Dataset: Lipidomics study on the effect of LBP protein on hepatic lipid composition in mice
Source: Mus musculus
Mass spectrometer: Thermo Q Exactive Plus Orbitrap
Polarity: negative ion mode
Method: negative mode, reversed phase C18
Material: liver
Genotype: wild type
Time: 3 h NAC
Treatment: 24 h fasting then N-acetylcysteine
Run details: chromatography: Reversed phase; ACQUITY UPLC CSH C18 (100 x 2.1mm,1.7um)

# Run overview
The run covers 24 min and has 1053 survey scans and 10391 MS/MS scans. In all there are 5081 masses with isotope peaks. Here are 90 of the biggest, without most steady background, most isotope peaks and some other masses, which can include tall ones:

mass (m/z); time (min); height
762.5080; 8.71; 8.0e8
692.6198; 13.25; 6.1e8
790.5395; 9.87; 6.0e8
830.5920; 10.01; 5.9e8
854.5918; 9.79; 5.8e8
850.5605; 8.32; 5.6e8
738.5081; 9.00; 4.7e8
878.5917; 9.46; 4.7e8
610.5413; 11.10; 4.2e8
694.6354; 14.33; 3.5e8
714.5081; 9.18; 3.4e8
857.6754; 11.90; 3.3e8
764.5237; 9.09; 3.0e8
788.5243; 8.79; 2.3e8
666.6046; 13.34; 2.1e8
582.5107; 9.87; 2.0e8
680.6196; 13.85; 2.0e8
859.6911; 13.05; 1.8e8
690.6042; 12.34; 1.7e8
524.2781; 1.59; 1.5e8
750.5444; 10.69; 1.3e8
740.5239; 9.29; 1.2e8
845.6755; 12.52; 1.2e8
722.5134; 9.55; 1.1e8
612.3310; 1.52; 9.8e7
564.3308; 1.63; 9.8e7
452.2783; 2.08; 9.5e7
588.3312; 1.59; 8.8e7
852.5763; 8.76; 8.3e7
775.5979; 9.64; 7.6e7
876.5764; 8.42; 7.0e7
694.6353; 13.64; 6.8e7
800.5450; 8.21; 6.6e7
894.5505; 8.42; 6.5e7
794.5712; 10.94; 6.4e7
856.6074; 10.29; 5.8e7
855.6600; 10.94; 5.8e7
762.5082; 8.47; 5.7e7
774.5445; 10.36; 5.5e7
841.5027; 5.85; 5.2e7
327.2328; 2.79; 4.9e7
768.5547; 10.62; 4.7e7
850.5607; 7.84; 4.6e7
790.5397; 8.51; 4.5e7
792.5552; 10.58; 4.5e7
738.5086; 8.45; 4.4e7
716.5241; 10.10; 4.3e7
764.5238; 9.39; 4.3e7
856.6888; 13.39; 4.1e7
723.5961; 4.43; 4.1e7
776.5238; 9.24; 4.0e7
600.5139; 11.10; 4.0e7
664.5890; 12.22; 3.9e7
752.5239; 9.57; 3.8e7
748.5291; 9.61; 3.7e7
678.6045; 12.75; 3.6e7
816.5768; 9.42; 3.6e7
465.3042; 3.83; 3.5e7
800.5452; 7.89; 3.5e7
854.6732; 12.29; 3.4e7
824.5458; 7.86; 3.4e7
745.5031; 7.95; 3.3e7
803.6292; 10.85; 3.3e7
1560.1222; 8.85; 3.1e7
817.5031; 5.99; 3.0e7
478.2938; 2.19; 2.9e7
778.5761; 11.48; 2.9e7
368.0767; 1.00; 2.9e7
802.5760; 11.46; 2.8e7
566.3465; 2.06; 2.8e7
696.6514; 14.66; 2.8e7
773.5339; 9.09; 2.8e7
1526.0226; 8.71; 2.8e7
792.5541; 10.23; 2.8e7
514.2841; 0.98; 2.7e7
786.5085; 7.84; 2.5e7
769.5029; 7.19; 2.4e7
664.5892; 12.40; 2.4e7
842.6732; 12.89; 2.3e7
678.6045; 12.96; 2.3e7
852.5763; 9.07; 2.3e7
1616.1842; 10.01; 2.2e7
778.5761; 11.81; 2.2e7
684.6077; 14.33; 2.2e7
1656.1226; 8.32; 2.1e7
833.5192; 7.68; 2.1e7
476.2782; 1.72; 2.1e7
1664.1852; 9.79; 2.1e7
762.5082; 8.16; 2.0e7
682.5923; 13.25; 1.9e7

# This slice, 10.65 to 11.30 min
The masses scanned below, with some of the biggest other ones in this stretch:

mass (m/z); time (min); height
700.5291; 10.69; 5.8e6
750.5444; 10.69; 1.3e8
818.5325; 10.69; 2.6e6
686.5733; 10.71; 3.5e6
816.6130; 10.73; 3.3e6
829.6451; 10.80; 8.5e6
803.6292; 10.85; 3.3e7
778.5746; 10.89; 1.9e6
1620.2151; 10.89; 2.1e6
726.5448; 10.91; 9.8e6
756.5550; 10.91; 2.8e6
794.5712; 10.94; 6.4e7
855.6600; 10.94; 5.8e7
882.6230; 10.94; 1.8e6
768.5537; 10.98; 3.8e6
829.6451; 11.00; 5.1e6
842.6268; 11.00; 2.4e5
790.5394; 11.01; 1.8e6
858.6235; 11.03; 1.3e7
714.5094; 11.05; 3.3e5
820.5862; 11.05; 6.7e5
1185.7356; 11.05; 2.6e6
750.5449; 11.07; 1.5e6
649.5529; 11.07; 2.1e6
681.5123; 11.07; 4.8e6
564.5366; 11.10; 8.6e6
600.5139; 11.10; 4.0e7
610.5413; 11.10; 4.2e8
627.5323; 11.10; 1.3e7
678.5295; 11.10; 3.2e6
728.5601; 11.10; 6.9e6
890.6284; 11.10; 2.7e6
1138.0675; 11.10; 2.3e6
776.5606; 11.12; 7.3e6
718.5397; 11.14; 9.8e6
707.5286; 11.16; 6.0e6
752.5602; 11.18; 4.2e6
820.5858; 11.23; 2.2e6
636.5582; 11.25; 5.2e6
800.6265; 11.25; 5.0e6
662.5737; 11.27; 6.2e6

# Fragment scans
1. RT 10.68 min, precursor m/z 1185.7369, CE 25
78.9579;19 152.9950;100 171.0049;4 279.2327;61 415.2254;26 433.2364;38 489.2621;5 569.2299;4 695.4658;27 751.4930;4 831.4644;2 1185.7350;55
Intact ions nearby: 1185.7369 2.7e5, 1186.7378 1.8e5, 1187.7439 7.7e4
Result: Ion C63H111O16P2-, likely [M-H]- of C63H112O16P2; structure open.
Structure candidates for C63H112O16P2 [M-H]-, most likely first: CCCCCC=CCC=CCCCCCCCC(=O)OCC(O)COP(=O)(O)OCC(O)COP(=O)(O)OCC(COC(=O)CCCCCCCC=CCC=CCCCCC)OC(=O)CCCCCCCC=CCC=CCCCCC 43%; 1,2,2'-trilinoleoyl-,1'-monolysocardiolipin, CCCCCC=CCC=CCCCCCCCC(=O)OCC(COP(=O)(O)OCC(O)COP(=O)(O)OCC(CO)OC(=O)CCCCCCCC=CCC=CCCCCC)OC(=O)CCCCCCCC=CCC=CCCCCC 15%; none of these 42%
Peak assignments: 1185.7350 C63H111O16P2- precursor; 751.4930 C42H72O9P-; 695.4658 C39H68O8P-; 489.2621 C24H42O8P-; 433.2364 C21H38O7P-; 415.2254 C21H36O6P-; 279.2327 C18H31O2-; 152.9950 C3H6O5P-

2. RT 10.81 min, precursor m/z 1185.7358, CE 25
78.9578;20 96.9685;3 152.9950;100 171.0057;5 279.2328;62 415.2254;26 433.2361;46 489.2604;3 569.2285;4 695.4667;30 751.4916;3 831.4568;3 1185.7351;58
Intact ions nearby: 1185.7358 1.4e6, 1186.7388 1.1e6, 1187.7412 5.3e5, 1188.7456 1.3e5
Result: Ion C63H111O16P2-, likely [M-H]- of C63H112O16P2; structure open.
Structure candidates for C63H112O16P2 [M-H]-, most likely first: CCCCCC=CCC=CCCCCCCCC(=O)OCC(O)COP(=O)(O)OCC(O)COP(=O)(O)OCC(COC(=O)CCCCCCCC=CCC=CCCCCC)OC(=O)CCCCCCCC=CCC=CCCCCC 43%; 1,2,2'-trilinoleoyl-,1'-monolysocardiolipin, CCCCCC=CCC=CCCCCCCCC(=O)OCC(COP(=O)(O)OCC(O)COP(=O)(O)OCC(CO)OC(=O)CCCCCCCC=CCC=CCCCCC)OC(=O)CCCCCCCC=CCC=CCCCCC 15%; none of these 42%
Peak assignments: 1185.7351 C63H111O16P2- precursor; 695.4667 C39H68O8P-; 433.2361 C21H38O7P-; 415.2254 C21H36O6P-; 279.2328 C18H31O2-; 171.0057 C3H8O6P-; 152.9950 C3H6O5P-

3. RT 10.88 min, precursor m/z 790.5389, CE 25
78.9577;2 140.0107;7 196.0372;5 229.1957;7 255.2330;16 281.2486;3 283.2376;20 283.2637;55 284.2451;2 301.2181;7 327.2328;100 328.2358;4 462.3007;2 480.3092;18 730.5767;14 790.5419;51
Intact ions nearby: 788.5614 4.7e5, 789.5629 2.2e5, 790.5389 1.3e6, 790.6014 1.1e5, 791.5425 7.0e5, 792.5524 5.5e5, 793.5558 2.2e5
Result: The fragments point to phosphatidylethanolamine: PE 18:0_22:6, C45H78NO8P, [M-H]-.
Peak assignments: 790.5419 C45H77NO8P- precursor; 480.3092 C23H47NO7P-; 327.2328 C22H31O2-; 283.2637 C18H35O2-; 255.2330 C16H31O2-; 229.1957 C17H25-; 196.0372 C5H11NO5P-; 140.0107 C2H7NO4P-

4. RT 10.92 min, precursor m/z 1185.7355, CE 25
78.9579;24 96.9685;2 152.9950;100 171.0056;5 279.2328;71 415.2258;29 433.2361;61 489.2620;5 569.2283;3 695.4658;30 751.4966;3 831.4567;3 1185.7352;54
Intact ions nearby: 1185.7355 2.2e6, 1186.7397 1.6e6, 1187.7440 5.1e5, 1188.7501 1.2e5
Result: Ion C63H111O16P2-, likely [M-H]- of C63H112O16P2; structure open.
Structure candidates for C63H112O16P2 [M-H]-, most likely first: CCCCCC=CCC=CCCCCCCCC(=O)OCC(O)COP(=O)(O)OCC(O)COP(=O)(O)OCC(COC(=O)CCCCCCCC=CCC=CCCCCC)OC(=O)CCCCCCCC=CCC=CCCCCC 43%; 1,2,2'-trilinoleoyl-,1'-monolysocardiolipin, CCCCCC=CCC=CCCCCCCCC(=O)OCC(COP(=O)(O)OCC(O)COP(=O)(O)OCC(CO)OC(=O)CCCCCCCC=CCC=CCCCCC)OC(=O)CCCCCCCC=CCC=CCCCCC 15%; none of these 42%
Peak assignments: 1185.7352 C63H111O16P2- precursor; 695.4658 C39H68O8P-; 489.2620 C24H42O8P-; 433.2361 C21H38O7P-; 415.2258 C21H36O6P-; 279.2328 C18H31O2-; 171.0056 C3H8O6P-; 152.9950 C3H6O5P-

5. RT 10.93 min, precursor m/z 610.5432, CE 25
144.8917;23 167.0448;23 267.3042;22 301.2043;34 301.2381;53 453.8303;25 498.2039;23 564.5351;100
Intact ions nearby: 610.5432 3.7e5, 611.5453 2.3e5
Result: Ion formula probably C37H72NO5-.
Peak assignments: 564.5351 C36H70NO3-; 301.2381 C17H33O4-

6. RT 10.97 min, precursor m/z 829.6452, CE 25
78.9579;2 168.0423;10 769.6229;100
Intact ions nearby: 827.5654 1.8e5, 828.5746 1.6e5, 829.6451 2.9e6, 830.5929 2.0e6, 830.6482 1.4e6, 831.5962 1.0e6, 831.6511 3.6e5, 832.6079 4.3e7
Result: Lipid SM 40:2;O2 (C45H89N2O6P, [M+HCOO]-); chains and positions are not fixed.
Peak assignments: 769.6229 C44H86N2O6P-; 168.0423 C4H11NO4P-

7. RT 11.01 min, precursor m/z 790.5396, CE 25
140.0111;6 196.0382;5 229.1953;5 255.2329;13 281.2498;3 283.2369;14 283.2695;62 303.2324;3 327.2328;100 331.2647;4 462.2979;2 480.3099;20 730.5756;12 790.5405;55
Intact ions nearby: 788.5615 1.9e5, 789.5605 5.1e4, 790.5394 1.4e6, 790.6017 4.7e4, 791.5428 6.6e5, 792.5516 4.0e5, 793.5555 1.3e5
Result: Ion C45H77NO8P-, likely [M-H]- of C45H78NO8P; structure open. Class: Glycerophospholipids.
Peak assignments: 790.5405 C45H77NO8P- precursor; 480.3099 C23H47NO7P-; 327.2328 C22H31O2-; 255.2329 C16H31O2-; 229.1953 C17H25-; 196.0382 C5H11NO5P-; 140.0111 C2H7NO4P-

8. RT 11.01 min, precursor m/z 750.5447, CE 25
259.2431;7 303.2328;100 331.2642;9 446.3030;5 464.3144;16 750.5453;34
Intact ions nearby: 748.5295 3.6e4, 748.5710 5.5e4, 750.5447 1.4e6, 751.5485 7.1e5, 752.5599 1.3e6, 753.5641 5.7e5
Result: Ion C43H77NO7P-, likely [M-H]- of C43H78NO7P; structure open.
Peak assignments: 750.5453 C43H77NO7P- precursor; 464.3144 C23H47NO6P-; 446.3030 C23H45NO5P-; 331.2642 C22H35O2-; 303.2328 C20H31O2-; 259.2431 C19H31-

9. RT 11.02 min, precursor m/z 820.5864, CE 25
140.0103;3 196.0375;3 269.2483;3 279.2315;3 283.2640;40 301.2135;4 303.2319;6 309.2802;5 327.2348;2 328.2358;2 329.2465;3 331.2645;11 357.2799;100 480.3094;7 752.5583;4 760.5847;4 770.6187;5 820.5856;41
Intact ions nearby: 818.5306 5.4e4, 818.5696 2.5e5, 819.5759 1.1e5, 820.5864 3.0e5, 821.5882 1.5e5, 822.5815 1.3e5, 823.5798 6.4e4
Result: PE 18:0_24:5, C47H84NO8P, [M-H]-; phosphatidylethanolamine by its class-specific fragments.
Peak assignments: 820.5856 C47H83NO8P- precursor; 752.5583 C43H79NO7P-; 480.3094 C23H47NO7P-; 357.2799 C24H37O2-; 331.2645 C22H35O2-; 309.2802 C20H37O2-; 303.2319 C20H31O2-; 283.2640 C18H35O2-

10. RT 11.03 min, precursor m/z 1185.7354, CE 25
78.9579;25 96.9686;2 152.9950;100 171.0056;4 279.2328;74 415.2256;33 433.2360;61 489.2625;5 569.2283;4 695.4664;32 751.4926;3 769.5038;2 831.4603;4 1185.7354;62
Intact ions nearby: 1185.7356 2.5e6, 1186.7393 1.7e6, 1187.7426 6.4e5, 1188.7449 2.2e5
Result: Ion C63H111O16P2-, likely [M-H]- of C63H112O16P2; structure open. Class: Glycerophospholipids.
Structure candidates for C63H112O16P2 [M-H]-, most likely first: CCCCCC=CCC=CCCCCCCCC(=O)OCC(O)COP(=O)(O)OCC(O)COP(=O)(O)OCC(COC(=O)CCCCCCCC=CCC=CCCCCC)OC(=O)CCCCCCCC=CCC=CCCCCC 43%; 1,2,2'-trilinoleoyl-,1'-monolysocardiolipin, CCCCCC=CCC=CCCCCCCCC(=O)OCC(COP(=O)(O)OCC(O)COP(=O)(O)OCC(CO)OC(=O)CCCCCCCC=CCC=CCCCCC)OC(=O)CCCCCCCC=CCC=CCCCCC 15%; none of these 42%
Peak assignments: 1185.7354 C63H111O16P2- precursor; 695.4664 C39H68O8P-; 489.2625 C24H42O8P-; 433.2360 C21H38O7P-; 415.2256 C21H36O6P-; 279.2328 C18H31O2-; 152.9950 C3H6O5P-

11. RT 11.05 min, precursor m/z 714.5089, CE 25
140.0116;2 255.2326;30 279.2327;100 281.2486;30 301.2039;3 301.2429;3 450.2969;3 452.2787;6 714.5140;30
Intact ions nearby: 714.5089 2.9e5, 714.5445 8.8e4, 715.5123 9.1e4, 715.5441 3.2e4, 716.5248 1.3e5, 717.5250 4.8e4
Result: [M-H]- of PE 16:0_18:2, C39H74NO8P (rule-based lipid annotation). Chain lengths come from the fragments; sn-positions and double-bond positions are open.
Peak assignments: 714.5140 C39H73NO8P- precursor; 452.2787 C21H43NO7P-; 281.2486 C18H33O2-; 279.2327 C18H31O2-; 255.2326 C16H31O2-

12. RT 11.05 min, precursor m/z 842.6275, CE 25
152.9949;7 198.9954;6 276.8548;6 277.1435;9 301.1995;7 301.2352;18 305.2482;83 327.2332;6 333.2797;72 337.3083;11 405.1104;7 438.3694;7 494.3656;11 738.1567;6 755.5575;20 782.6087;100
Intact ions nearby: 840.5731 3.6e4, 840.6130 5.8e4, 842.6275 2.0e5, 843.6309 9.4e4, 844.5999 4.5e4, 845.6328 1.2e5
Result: Ion formula probably C47H89NO9P-.
Peak assignments: 755.5575 C43H80O8P-; 333.2797 C22H37O2-; 327.2332 C22H31O2-; 305.2482 C20H33O2-; 277.1435 C16H21O4-; 152.9949 C3H6O5P-

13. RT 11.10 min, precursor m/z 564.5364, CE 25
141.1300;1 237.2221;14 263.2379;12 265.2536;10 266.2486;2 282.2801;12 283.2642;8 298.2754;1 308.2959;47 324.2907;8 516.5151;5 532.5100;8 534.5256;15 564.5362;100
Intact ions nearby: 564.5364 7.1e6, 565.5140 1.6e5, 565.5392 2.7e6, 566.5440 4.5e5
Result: Elutes with scan 5, and together they fit one molecule, C36H71NO3, as [M+HCOO]- there and [M-H]- here. Cer 36:1;O2, C36H71NO3, [M-H]- (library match).
Peak assignments: 564.5362 C36H70NO3- precursor; 534.5256 C35H68NO2-; 532.5100 C35H66NO2-; 324.2907 C20H38NO2-; 308.2959 C20H38NO-; 283.2642 C18H35O2-; 282.2801 C18H36NO-; 265.2536 C18H33O-; 263.2379 C18H31O-; 237.2221 C16H29O-

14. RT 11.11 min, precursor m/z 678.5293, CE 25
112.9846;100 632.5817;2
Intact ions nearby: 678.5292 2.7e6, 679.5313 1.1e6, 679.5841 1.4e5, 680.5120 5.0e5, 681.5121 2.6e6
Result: Comes out with scan 13, and together they fit one molecule, C36H71NO3, as [M-H]- there and [M+CF3COO]- here. Tentatively the lipid Cer 36:1;O2 (C36H71NO3, [M+CF3COO]-). This ion alone may not settle the call.
Peak assignments: 112.9846 C2F3O2-

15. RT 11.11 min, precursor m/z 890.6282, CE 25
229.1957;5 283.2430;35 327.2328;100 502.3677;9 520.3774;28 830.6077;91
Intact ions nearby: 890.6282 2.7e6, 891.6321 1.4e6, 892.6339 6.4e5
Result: Tentatively the lipid PC O-42:7 (C50H88NO7P, [M+HCOO]-).
Peak assignments: 830.6077 C49H85NO7P-; 520.3774 C27H55NO6P-; 502.3677 C27H53NO5P-; 327.2328 C22H31O2-; 283.2430 C21H31-; 229.1957 C17H25-

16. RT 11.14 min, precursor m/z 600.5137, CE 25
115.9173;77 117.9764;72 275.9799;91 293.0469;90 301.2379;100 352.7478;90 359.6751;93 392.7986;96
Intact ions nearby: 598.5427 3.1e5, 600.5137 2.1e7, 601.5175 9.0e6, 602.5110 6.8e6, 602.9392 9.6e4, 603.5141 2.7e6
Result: Appears at about the same time as scan 13, and the two masses fit one molecule, C36H71NO3, as [M-H]- there and [M+Cl]- here. Going by this scan only: Likely inorganic or metal-containing ion.

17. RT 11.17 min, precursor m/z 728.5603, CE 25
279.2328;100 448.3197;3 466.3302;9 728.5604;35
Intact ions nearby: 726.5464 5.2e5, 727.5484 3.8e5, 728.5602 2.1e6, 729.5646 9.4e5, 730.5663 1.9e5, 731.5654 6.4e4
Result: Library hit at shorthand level: PE O-36:2 | C41H80NO7P | [M-H]-.
Peak assignments: 728.5604 C41H79NO7P- precursor; 466.3302 C23H49NO6P-; 448.3197 C23H47NO5P-; 279.2328 C18H31O2-

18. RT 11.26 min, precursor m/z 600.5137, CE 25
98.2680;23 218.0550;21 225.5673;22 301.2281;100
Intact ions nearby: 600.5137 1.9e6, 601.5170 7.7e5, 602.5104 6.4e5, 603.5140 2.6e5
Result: Elutes with scan 13, and together they fit one molecule, C36H71NO3, as [M-H]- there and [M+Cl]- here. So this ion is probably C36H71ClNO3-.

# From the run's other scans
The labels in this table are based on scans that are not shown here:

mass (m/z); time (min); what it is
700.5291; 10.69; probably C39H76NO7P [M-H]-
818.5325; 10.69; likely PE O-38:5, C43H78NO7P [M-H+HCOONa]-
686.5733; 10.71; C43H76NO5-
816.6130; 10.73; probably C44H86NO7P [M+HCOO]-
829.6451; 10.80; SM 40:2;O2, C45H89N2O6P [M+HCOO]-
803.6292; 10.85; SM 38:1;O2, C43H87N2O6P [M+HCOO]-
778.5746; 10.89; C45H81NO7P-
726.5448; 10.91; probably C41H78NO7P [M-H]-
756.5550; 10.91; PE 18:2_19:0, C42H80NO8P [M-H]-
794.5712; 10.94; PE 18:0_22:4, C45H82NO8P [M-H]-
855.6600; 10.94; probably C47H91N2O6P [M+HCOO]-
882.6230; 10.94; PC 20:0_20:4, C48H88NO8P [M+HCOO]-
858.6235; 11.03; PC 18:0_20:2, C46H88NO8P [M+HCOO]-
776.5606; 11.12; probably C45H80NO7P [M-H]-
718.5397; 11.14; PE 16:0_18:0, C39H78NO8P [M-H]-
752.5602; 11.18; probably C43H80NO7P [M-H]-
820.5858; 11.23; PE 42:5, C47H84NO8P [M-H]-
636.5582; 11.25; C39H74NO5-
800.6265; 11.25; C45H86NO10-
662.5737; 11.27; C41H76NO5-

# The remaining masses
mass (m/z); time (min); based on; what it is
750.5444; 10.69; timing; probably [M-H]- of the molecule that gives 818.5325 (likely PE O-38:5)
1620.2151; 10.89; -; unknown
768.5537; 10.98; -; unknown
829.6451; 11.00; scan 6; SM 40:2;O2, C45H89N2O6P [M+HCOO]-
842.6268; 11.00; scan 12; tentatively C47H89NO9P-
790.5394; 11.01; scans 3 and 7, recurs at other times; PE 18:0_22:6, C45H78NO8P [M-H]- (perhaps background, or a peak's tail)
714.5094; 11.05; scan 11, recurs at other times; PE 16:0_18:2, C39H74NO8P [M-H]- (perhaps background, or a peak's tail)
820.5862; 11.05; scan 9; PE 18:0_24:5, C47H84NO8P [M-H]-
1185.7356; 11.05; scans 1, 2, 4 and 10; probably C63H112O16P2 [M-H]-
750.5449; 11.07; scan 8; probably C43H78NO7P [M-H]-
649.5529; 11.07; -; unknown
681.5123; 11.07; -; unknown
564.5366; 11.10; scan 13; putatively Cer 36:1;O2, C36H71NO3 [M-H]-
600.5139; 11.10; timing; probably [M+Cl]- of the molecule that gives 564.5366 (putatively Cer 36:1;O2)
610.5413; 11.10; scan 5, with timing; probably [M+HCOO]- of the molecule that gives 564.5366 (putatively Cer 36:1;O2)
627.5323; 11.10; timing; probably [M+NO3]- of the molecule that gives 564.5366 (putatively Cer 36:1;O2)
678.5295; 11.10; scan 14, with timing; probably [M+CF3COO]- of the molecule that gives 564.5366 (putatively Cer 36:1;O2)
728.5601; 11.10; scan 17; putatively PE O-36:2, C41H80NO7P [M-H]-
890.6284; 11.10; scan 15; tentatively PC O-42:7, C50H88NO7P [M+HCOO]-
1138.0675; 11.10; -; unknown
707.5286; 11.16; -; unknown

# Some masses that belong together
- At 10.69 min, 2 masses probably come from one molecule, likely PE O-38:5 (C43H78NO7P): 818.5325 [M-H+HCOONa]- and 750.5444 [M-H]-.
- At 11.10 min, 5 masses probably come from one molecule, putatively Cer 36:1;O2 (C36H71NO3): 564.5366 [M-H]-, 610.5413 [M+HCOO]-, 600.5139 [M+Cl]-, 627.5323 [M+NO3]- and 678.5295 [M+CF3COO]-.